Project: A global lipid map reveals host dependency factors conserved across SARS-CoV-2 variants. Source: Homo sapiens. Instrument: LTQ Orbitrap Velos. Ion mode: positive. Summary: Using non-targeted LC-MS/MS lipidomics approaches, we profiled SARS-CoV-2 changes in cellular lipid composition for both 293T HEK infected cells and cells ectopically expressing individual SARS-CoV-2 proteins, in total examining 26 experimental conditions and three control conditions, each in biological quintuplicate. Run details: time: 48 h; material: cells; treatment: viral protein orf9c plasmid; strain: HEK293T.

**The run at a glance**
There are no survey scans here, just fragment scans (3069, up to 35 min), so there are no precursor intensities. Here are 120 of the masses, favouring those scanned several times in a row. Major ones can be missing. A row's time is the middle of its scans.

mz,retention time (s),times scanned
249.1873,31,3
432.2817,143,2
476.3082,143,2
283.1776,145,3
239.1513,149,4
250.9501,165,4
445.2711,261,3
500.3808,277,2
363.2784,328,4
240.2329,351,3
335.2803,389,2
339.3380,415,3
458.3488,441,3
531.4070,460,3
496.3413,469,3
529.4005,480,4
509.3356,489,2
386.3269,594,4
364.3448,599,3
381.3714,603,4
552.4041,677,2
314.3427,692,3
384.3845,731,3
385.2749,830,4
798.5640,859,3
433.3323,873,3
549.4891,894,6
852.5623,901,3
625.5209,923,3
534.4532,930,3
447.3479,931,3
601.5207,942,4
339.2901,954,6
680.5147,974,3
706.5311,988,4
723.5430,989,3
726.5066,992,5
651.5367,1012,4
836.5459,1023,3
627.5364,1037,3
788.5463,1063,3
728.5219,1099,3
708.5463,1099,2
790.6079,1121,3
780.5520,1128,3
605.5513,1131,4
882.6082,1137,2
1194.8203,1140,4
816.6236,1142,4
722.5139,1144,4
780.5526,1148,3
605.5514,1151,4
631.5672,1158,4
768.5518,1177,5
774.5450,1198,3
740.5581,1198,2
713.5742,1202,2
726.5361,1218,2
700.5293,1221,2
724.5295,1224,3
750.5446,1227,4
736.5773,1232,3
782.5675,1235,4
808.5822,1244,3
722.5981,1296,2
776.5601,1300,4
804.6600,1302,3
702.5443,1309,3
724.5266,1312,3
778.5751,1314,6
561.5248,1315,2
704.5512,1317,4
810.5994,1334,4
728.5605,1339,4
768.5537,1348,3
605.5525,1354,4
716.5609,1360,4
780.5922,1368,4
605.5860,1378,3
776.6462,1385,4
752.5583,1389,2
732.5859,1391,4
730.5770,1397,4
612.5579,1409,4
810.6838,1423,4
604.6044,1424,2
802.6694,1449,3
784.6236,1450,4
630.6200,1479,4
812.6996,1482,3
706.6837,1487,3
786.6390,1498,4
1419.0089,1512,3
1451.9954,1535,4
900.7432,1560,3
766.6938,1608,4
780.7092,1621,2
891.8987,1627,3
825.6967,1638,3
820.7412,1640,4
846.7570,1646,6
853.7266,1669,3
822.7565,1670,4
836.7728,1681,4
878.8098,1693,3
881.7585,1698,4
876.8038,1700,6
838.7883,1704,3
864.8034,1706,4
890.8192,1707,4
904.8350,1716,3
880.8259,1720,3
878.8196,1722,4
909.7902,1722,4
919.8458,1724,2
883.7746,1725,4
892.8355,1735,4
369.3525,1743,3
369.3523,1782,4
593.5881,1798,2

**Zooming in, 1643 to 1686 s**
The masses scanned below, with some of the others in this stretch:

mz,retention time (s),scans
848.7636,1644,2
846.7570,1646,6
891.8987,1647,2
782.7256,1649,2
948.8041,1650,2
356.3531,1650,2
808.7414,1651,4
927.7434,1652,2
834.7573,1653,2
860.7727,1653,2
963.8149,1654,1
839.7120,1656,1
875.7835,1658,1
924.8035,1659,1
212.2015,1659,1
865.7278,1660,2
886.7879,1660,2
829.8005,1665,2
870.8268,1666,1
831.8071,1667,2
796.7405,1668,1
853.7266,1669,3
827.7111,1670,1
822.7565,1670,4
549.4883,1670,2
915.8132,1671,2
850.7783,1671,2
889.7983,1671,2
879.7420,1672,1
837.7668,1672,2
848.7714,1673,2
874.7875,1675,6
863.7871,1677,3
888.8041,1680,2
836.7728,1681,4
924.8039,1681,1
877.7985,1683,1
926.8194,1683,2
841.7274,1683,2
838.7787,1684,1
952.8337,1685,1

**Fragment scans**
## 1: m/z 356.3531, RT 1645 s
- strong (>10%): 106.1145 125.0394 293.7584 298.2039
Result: Composition C22H46NO2+; not identified further.

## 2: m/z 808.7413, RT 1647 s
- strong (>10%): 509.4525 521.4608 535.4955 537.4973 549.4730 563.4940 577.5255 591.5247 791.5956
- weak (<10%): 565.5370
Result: Composition C50H98NO6+; not identified further.

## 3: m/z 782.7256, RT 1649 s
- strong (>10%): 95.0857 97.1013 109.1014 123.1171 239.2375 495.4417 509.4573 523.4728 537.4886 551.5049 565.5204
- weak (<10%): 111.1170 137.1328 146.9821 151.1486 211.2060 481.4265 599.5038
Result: Level 3: TG 45:0 | C48H92O6 | [M+NH4]+.
Fragment ions:
  565.5204 = C36H69O4+
  551.5049 = C35H67O4+
  537.4886 = C34H65O4+
  523.4728 = C33H63O4+
  509.4573 = C32H61O4+
  495.4417 = C31H59O4+
  481.4265 = C30H57O4+
  239.2375 = C16H31O+
  211.2060 = C14H27O+
  151.1486 = C11H19+
  137.1328 = C10H17+
  123.1171 = C9H15+
  111.1170 = C8H15+
  109.1014 = C8H13+
  97.1013 = C7H13+
  95.0857 = C7H11+

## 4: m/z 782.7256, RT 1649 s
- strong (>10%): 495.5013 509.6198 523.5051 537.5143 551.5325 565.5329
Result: Tentative composition C48H96NO6+.

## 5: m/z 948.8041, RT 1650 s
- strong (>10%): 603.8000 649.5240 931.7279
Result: Tentative composition C61H106NO6+. Some main peaks are unassigned, so the spectrum may be mixed.

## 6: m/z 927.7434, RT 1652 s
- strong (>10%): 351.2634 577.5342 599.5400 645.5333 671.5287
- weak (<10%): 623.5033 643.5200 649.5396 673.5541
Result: Tentative composition C59H100NaO6+.
Fragment ions:
  673.5541 = C44H74NaO3+
  671.5287 = C42H71O6+

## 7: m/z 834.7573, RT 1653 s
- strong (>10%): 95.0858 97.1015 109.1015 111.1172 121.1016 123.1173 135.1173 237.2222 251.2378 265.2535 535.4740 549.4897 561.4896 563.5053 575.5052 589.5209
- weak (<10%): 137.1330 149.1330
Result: triacylglycerol; TG 49:2; C52H96O6; [M+NH4]+.
Fragment ions:
  589.5209 = C38H69O4+
  575.5052 = C37H67O4+
  563.5053 = C36H67O4+
  561.4896 = C36H65O4+
  549.4897 = C35H65O4+
  535.4740 = C34H63O4+
  265.2535 = C18H33O+
  251.2378 = C17H31O+
  237.2222 = C16H29O+
  149.1330 = C11H17+
  137.1330 = C10H17+
  135.1173 = C10H15+
  123.1173 = C9H15+
  121.1016 = C9H13+
  111.1172 = C8H15+
  109.1015 = C8H13+
  97.1015 = C7H13+
  95.0858 = C7H11+

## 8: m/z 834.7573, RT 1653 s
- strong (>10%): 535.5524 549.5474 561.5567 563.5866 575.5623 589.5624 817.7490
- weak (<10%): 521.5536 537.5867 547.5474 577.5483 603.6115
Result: Tentative composition C52H100NO6+. This scan alone may not settle the call.

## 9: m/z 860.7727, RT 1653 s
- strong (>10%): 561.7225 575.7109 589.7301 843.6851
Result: Composition C54H102NO6+; not identified further. This scan alone may not settle the call.

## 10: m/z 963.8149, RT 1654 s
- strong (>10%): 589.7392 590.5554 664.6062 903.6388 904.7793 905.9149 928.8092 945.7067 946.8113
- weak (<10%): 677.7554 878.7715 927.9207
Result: Tentative composition C61H107N2O6+. Another ion of the same compound would help confirm this. Confidence 0.79.
Fragment ions:
  946.8113 = C61H106N2O5+•
  904.7793 = C59H102NO5+
  677.7554 = C47H97O+
  664.6062 = C45H78NO2+
  590.5554 = C41H70N2+•

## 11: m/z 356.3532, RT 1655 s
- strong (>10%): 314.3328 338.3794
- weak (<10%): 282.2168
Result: Composition C22H46NO2+; not identified further. Some main peaks are unassigned, so the spectrum may be mixed.

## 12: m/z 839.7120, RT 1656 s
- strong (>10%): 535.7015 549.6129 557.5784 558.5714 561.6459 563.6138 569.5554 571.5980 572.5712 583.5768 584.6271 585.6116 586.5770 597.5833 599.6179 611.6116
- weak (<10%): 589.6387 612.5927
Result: Appears at about the same time as scan 7, and the two masses fit one molecule, C52H96O6, as [M+NH4]+ there and [M+Na]+ here. So this ion is probably C52H96NaO6+.

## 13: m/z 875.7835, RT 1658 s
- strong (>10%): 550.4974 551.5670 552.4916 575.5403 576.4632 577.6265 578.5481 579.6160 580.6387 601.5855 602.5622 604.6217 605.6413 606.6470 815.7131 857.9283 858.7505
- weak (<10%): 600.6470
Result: Tentative composition C54H103N2O6+. This scan alone may not settle the call.

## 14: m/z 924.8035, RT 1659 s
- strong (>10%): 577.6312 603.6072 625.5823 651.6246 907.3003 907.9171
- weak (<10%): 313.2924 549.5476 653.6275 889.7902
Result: Tentative composition C59H106NO6+.

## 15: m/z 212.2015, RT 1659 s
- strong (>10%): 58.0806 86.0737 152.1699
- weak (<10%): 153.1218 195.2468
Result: Tentative composition C13H26NO+. Confidence 0.76.

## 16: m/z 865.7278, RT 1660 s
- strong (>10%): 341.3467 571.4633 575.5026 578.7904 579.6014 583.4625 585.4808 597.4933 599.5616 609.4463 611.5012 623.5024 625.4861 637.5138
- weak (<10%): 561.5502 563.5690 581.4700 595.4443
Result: Composition C54H98NaO6+; not identified further. This scan alone may not settle the call.

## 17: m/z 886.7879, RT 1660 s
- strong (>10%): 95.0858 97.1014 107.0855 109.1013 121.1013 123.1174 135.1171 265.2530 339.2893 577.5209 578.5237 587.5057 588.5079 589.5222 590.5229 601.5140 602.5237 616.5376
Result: Composition C56H104NO6+; not identified further. Confidence 1.00.
Fragment ions:
  589.5222 = C38H69O4+
  587.5057 = C38H67O4+
  577.5209 = C37H69O4+
  339.2893 = C21H39O3+
  265.2530 = C18H33O+
  135.1171 = C10H15+
  123.1174 = C9H15+
  121.1013 = C9H13+
  109.1013 = C8H13+
  107.0855 = C8H11+
  97.1014 = C7H13+
  95.0858 = C7H11+

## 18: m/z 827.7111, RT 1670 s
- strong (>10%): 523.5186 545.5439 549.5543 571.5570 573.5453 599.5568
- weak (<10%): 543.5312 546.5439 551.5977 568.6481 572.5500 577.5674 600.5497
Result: Composition C51H96NaO6+; not identified further. This scan alone may not settle the call.

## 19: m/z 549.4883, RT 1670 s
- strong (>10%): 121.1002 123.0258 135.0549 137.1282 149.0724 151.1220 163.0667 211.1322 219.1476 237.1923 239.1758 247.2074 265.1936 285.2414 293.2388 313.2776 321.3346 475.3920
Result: Composition C35H65O4+; not identified further. This scan alone may not settle the call. Some main peaks are unassigned, so the spectrum may be mixed.

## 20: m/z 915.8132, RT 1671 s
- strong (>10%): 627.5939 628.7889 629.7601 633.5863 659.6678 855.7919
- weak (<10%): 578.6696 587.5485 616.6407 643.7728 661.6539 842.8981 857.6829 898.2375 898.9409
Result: Tentative composition C57H107N2O6+. Another ion of the same compound would help confirm this.

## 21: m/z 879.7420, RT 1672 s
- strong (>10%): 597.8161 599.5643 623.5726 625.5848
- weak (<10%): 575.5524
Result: Composition C55H100NaO6+; not identified further. This scan alone may not settle the call.

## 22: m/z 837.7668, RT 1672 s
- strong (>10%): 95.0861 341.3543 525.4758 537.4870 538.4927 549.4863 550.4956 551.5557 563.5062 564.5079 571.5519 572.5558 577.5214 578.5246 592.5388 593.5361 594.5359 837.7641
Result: Tentative composition C51H101N2O6+. Another ion of the same compound would help confirm this.

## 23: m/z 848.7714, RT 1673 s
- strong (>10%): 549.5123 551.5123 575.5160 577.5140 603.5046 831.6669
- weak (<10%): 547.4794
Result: Tentative composition C53H102NO6+.

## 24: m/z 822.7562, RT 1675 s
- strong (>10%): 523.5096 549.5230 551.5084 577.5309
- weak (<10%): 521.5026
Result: Tentative composition C51H100NO6+. This scan alone may not settle the call.

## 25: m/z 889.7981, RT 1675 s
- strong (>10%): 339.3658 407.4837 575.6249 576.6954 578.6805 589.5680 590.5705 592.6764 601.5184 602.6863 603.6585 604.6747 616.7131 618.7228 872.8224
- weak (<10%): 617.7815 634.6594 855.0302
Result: Tentative composition C55H105N2O6+. Another ion of the same compound would help confirm this.

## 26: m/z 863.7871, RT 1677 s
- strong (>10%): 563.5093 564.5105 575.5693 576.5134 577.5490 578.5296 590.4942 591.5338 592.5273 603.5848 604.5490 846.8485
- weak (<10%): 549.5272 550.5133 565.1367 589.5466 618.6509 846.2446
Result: Tentative composition C54H104NO6+. The selected precursor is its M+1 isotope peak.

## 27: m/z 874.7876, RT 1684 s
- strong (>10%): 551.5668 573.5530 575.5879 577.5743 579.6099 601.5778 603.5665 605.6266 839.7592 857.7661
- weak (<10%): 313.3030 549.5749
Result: Tentative composition C55H104NO6+.

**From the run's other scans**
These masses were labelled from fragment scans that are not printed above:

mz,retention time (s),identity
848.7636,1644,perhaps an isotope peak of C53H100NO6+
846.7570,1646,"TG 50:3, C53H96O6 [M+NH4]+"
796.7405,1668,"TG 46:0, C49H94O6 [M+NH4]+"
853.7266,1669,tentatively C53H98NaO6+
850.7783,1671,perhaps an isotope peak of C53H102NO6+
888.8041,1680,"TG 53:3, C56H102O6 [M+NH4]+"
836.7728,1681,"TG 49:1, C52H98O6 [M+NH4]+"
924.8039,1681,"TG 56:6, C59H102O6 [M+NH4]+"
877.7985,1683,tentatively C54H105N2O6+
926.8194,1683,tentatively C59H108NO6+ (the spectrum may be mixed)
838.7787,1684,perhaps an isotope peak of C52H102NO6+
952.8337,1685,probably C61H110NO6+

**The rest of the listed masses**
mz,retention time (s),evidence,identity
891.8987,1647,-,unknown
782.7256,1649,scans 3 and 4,"TG 45:0, C48H92O6 [M+NH4]+"
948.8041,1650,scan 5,tentatively C61H106NO6+ (the spectrum may be mixed)
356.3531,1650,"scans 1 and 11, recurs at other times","probably C22H46NO2+ (perhaps background, or a peak's tail)"
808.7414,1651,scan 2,probably C50H98NO6+
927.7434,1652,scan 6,tentatively C59H100NaO6+
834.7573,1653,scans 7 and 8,"TG 49:2, C52H96O6 [M+NH4]+"
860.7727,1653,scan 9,probably C54H102NO6+
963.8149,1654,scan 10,tentatively C61H107N2O6+
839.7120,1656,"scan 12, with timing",probably [M+Na]+ of the molecule that gives 834.7573 (TG 49:2)
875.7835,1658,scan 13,tentatively C54H103N2O6+
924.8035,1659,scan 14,tentatively C59H106NO6+
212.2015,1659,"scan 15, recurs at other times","tentatively C13H26NO+ (perhaps background, or a peak's tail)"
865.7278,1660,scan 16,probably C54H98NaO6+
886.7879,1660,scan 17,C56H104NO6+
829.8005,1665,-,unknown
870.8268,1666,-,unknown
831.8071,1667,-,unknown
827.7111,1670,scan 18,probably C51H96NaO6+
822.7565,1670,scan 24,tentatively C51H100NO6+
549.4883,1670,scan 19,probably C35H65O4+ (the spectrum may be mixed)
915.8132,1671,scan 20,tentatively C57H107N2O6+
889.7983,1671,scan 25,tentatively C55H105N2O6+
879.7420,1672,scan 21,probably C55H100NaO6+
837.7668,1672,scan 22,tentatively C51H101N2O6+
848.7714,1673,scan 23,tentatively C53H102NO6+
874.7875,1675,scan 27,tentatively C55H104NO6+
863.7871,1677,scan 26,perhaps an isotope peak of C54H104NO6+
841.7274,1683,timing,probably [M+Na]+ of the molecule that gives 836.7728 (TG 49:1)

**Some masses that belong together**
- At 1653 s, 2 masses probably come from one molecule, TG 49:2 (C52H96O6): 834.7573 [M+NH4]+ and 839.7120 [M+Na]+.
- At 1681 s, 2 masses probably come from one molecule, TG 49:1 (C52H98O6): 836.7728 [M+NH4]+ and 841.7274 [M+Na]+.